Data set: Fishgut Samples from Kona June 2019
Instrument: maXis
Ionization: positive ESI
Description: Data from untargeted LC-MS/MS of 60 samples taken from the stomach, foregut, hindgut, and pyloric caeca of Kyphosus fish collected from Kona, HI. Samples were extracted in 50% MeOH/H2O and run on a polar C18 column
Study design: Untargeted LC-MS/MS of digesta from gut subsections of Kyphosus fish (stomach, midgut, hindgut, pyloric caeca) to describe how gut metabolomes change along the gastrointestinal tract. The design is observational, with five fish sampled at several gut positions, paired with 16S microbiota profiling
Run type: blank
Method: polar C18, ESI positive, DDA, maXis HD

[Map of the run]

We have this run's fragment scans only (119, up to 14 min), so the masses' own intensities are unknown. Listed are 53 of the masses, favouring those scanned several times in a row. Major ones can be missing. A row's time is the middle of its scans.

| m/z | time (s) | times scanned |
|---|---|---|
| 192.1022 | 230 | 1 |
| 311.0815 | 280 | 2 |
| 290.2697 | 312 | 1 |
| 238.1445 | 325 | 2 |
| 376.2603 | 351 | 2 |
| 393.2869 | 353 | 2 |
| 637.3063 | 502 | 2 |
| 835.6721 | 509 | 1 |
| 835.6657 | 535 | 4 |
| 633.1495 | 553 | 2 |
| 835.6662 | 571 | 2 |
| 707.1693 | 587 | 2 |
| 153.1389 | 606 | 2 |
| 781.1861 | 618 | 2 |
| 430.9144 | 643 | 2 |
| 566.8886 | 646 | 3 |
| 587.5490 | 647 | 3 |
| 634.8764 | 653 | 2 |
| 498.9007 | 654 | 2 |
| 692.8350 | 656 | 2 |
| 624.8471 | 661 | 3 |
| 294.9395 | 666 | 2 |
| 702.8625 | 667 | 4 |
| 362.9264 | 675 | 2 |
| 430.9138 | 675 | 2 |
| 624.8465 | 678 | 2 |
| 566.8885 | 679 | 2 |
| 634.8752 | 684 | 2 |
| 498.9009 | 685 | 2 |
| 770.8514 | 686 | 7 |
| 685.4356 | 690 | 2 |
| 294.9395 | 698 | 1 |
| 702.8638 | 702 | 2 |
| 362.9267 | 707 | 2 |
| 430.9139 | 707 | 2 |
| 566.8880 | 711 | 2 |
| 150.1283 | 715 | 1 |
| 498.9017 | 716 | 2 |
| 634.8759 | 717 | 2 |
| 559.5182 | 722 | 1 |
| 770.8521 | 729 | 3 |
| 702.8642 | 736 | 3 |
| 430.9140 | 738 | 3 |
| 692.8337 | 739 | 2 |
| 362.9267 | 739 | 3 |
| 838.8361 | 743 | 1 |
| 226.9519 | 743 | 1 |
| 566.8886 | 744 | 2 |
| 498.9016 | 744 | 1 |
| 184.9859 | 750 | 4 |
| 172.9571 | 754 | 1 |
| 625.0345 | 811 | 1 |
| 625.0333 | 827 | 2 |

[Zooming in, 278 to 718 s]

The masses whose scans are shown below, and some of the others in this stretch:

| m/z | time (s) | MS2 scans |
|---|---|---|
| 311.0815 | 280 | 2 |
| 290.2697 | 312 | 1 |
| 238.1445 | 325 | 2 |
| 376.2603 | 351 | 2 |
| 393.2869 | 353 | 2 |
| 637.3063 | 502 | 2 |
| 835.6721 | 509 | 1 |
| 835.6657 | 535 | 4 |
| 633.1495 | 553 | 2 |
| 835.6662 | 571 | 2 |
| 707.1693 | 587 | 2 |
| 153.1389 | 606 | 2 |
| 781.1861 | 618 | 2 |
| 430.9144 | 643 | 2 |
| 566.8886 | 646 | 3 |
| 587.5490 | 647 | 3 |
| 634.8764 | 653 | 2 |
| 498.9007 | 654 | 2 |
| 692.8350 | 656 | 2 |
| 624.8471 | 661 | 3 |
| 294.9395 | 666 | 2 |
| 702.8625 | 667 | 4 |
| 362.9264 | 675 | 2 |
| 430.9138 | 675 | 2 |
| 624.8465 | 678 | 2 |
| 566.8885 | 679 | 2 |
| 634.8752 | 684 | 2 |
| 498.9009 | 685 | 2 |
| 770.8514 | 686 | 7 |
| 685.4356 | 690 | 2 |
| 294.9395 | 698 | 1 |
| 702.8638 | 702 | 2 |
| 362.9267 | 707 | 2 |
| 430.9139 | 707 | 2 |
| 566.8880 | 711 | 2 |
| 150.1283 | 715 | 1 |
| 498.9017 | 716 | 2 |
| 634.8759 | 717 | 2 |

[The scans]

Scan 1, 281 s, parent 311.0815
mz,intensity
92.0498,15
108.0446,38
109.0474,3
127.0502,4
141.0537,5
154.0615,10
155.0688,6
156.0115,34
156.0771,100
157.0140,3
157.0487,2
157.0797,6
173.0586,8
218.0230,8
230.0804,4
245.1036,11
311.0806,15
[M+H]+ of C12H14N4O4S, probably Sulfadimethoxine, COc1cc(NS(=O)(=O)c2ccc(N)cc2)nc(OC)n1. (p = 0.79). Likely class: Benzene and substituted derivatives.
Assigned peaks:
  311.0806: C12H15N4O4S+ precursor
  245.1036: C12H13N4O2+ (loss of H2O2S)
  218.0230: C6H8N3O4S+ (loss of C6H7N)
  156.0771: C6H10N3O2+ (loss of C6H5NO2S)
  156.0115: C6H6NO2S+ (loss of C6H9N3O2)
  154.0615: C6H8N3O2+ (loss of C6H7NO2S)
  108.0446: C6H6NO+
  92.0498: C6H6N+
Ranked candidates for C12H14N4O4S [M+H]+:
  0.79 Sulfadimethoxine, COc1cc(NS(=O)(=O)c2ccc(N)cc2)nc(OC)n1
  0.09 sulphamoprine, COc1cc(OC)nc(NS(=O)(=O)c2ccc(N)cc2)n1
  0.05 Sulfadoxine, COc1ncnc(NS(=O)(=O)c2ccc(N)cc2)c1OC
  0.07 something else

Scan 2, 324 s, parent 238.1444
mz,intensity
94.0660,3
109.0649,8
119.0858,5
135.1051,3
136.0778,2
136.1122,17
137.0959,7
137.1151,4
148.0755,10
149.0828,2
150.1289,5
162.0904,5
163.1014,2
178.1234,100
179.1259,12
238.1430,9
Likely formula C13H19NO3 ([M+H]+, ion C13H20NO3+). (p = 0.85).
Assigned peaks:
  238.1430: C13H20NO3+ precursor
  178.1234: C11H16NO+ (loss of C2H4O2)
  150.1289: C10H16N+ (loss of C3H4O3)
  148.0755: C9H10NO+ (loss of C4H10O2)
  137.0959: C9H13O+ (loss of C4H7NO2)
  136.1122: C9H14N+ (loss of C4H6O3)
  119.0858: C9H11+ (loss of C4H9NO3)
  109.0649: C7H9O+ (loss of C6H11NO2)

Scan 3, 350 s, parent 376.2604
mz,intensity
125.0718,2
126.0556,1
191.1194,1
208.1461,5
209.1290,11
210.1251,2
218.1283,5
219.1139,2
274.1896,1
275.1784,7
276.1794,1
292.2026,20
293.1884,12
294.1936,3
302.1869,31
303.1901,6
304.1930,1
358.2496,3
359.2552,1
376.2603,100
[M+H]+ of C21H33N3O3, probably CC(C)(C)C(=O)Nc1cc(NC(=O)C(C)(C)C)cc(NC(=O)C(C)(C)C)c1. (p = 0.70). Likely class: Benzene and substituted derivatives.
Assigned peaks:
  376.2603: C21H34N3O3+ precursor
  358.2496: C21H32N3O2+ (loss of H2O)
  302.1869: C17H24N3O2+ (loss of C4H10O)
  293.1884: C19H23N3+•
  292.2026: C16H26N3O2+ (loss of C5H8O)
  219.1139: C12H15N2O2+ (loss of C9H19NO)
  218.1283: C12H16N3O+ (loss of C9H18O2)
  209.1290: C11H17N2O2+ (loss of C10H17NO)
  208.1461: C13H20O2+•
  126.0556: C6H8NO2+
  125.0718: C6H9N2O+
Ranked candidates for C21H33N3O3 [M+H]+:
  0.70 CC(C)(C)C(=O)Nc1cc(NC(=O)C(C)(C)C)cc(NC(=O)C(C)(C)C)c1
  0.30 something else

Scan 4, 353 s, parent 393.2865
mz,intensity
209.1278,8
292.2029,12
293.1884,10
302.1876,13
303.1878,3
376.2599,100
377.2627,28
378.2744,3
Appears at about the same time as scan 3, and together they fit one molecule, C21H33N3O3, as [M+H]+ there and [M+NH4]+ here. Tentatively CC(C)(C)C(=O)Nc1cc(NC(=O)C(C)(C)C)cc(NC(=O)C(C)(C)C)c1 (C21H33N3O3, [M+NH4]+). (p = 0.67). Likely class: Benzene and substituted derivatives.
Assigned peaks:
  376.2599: C21H34N3O3+ (loss of NH3)
  302.1876: C19H26O3+•
  293.1884: C19H23N3+•
  292.2029: C16H26N3O2+ (loss of C5H11NO)
  209.1278: C11H17N2O2+ (loss of C10H20N2O)
Ranked candidates for C21H33N3O3 [M+NH4]+:
  0.67 CC(C)(C)C(=O)Nc1cc(NC(=O)C(C)(C)C)cc(NC(=O)C(C)(C)C)c1
  0.05 N-[3,5-bis(2-methylbutanoylamino)phenyl]-2-methylbutanamide, CCC(C)C(=O)Nc1cc(NC(=O)C(C)CC)cc(NC(=O)C(C)CC)c1
  0.28 something else

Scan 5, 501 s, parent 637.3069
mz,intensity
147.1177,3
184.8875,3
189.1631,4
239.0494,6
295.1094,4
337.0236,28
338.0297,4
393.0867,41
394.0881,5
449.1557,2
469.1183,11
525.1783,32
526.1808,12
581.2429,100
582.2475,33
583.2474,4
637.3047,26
Ion formula probably C33H51O8P2+. (p = 0.58).
Assigned peaks:
  637.3047: C33H51O8P2+ precursor
  581.2429: C29H43O8P2+ (loss of C4H8)
  469.1183: C21H27O8P2+ (loss of C12H24)
  393.0867: C15H23O8P2+
  337.0236: C11H15O8P2+
Ranked candidates for C33H50O8P2 [M+H]+:
  0.47 CC(C)(C)c1ccc(OP2(=O)OCC3(CO2)COP(=O)(Oc2ccc(C(C)(C)C)cc2C(C)(C)C)OC3)c(C(C)(C)C)c1
  0.53 something else

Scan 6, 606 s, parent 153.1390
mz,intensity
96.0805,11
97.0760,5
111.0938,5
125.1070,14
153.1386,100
Composition C9H17N2+; not identified further. (p = 0.98). Likely class: Azepanes. This scan alone may not settle the call.
Assigned peaks:
  153.1386: C9H17N2+ precursor
  125.1070: C7H13N2+ (loss of C2H4)
  97.0760: C5H9N2+ (loss of C4H8)
  96.0805: C6H10N+ (loss of C3H7N)

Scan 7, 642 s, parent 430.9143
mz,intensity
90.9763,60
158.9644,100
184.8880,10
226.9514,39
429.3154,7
Likely salt cluster ion. (p = 0.84)

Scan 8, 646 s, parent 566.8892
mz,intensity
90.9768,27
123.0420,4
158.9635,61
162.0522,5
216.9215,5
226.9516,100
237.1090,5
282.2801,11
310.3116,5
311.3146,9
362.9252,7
Likely salt cluster ion. (p = 0.82)

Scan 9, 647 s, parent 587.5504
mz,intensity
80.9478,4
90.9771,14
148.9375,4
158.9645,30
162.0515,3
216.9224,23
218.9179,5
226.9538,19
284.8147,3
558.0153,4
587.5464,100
Likely inorganic or metal-containing ion. (p = 0.80)

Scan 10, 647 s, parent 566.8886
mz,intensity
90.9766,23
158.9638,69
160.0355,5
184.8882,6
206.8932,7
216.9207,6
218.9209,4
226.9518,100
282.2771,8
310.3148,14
Likely salt cluster ion. (p = 0.80)

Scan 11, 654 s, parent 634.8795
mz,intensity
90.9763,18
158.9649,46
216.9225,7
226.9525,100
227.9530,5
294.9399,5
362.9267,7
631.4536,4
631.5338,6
Likely salt cluster ion. (p = 0.80)

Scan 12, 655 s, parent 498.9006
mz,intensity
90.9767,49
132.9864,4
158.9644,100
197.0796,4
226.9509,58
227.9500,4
Likely salt cluster ion. (p = 0.96)

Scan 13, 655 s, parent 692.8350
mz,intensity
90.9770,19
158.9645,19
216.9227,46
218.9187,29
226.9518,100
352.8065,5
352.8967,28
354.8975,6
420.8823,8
Likely inorganic or metal-containing ion. (p = 0.80)

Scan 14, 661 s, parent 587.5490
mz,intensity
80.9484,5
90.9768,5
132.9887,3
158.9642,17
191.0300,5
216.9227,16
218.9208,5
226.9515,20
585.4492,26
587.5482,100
Likely inorganic or metal-containing ion. (p = 0.80)

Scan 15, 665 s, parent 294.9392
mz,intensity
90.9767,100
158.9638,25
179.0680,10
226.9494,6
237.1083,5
Likely salt cluster ion. (p = 0.80)

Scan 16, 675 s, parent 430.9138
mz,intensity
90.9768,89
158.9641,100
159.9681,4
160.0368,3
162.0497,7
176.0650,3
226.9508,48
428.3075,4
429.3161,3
Likely salt cluster ion. (p = 0.84)

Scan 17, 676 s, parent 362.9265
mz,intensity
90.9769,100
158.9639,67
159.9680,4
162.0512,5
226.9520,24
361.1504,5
Likely salt cluster ion. (p = 0.94)

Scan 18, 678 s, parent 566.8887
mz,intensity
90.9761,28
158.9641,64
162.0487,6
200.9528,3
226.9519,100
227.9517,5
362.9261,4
Likely salt cluster ion. (p = 0.80)

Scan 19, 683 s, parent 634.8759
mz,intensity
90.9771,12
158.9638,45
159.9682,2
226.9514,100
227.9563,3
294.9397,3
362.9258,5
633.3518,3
Likely salt cluster ion. (p = 0.80)

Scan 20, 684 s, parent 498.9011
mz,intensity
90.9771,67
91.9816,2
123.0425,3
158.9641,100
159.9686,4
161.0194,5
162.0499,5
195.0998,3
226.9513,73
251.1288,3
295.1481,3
Likely salt cluster ion. (p = 0.96)

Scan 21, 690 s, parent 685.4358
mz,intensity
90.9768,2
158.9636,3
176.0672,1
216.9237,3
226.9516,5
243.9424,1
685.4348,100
Composition C42H63NaO4P+; not identified further. Another ion of the same compound would help confirm this.

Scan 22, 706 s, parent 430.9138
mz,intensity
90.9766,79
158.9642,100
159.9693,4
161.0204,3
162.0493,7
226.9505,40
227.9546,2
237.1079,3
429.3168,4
Likely salt cluster ion. (p = 0.84)

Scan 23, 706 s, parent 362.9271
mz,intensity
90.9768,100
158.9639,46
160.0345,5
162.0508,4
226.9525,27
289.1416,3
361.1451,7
Likely salt cluster ion. (p = 0.80)

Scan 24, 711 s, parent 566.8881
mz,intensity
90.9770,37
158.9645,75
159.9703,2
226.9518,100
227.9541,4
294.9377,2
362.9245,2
Likely salt cluster ion. (p = 0.80)

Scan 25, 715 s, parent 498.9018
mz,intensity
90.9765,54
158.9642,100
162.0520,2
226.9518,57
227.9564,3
Likely salt cluster ion. (p = 0.96)

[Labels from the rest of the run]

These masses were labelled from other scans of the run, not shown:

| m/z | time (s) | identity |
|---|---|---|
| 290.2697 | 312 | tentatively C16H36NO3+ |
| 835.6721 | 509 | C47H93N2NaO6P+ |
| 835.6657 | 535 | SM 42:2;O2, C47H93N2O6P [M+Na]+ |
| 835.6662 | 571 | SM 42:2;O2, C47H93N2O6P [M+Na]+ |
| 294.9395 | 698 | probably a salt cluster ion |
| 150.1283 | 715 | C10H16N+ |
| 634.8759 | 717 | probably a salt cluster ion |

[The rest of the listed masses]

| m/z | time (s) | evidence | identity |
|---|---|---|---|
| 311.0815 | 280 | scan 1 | likely Sulfadimethoxine, C12H14N4O4S [M+H]+, often an added standard |
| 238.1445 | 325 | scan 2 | probably C13H19NO3 [M+H]+ |
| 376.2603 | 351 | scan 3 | likely CC(C)(C)C(=O)Nc1cc(NC(=O)C(C)(C)C)cc(NC(=O)C(C)(C)C)c1, C21H33N3O3 [M+H]+, usually a lab contaminant |
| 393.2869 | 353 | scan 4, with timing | probably [M+NH4]+ of the molecule that gives 376.2603 (C21H33N3O3), usually a lab contaminant |
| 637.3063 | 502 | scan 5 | tentatively C33H51O8P2+ |
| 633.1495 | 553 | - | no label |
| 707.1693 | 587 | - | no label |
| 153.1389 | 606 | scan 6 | probably C9H17N2+ |
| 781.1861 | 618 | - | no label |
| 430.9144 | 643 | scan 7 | probably a salt cluster ion |
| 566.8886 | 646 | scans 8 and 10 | probably a salt cluster ion |
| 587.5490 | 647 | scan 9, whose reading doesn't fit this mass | no label |
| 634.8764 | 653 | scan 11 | probably a salt cluster ion |
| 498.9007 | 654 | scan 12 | probably a salt cluster ion |
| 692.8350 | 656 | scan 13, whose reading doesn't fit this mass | no label |
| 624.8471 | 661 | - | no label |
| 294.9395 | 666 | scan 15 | probably a salt cluster ion |
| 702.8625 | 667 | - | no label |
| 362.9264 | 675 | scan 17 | probably a salt cluster ion |
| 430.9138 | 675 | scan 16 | probably a salt cluster ion |
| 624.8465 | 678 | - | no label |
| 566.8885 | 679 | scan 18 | probably a salt cluster ion |
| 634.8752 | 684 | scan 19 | probably a salt cluster ion |
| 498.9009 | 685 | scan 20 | probably a salt cluster ion |
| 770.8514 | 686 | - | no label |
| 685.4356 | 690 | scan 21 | probably C42H63NaO4P+ |
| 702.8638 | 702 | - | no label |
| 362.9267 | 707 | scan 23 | probably a salt cluster ion |
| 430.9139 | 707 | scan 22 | probably a salt cluster ion |
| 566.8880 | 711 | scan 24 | probably a salt cluster ion |
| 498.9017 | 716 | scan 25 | probably a salt cluster ion |

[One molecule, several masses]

- At 351 s, 2 masses probably come from one molecule, likely CC(C)(C)C(=O)Nc1cc(NC(=O)C(C)(C)C)cc(NC(=O)C(C)(C)C)c1 (C21H33N3O3), usually a lab contaminant: 376.2603 [M+H]+ and 393.2869 [M+NH4]+.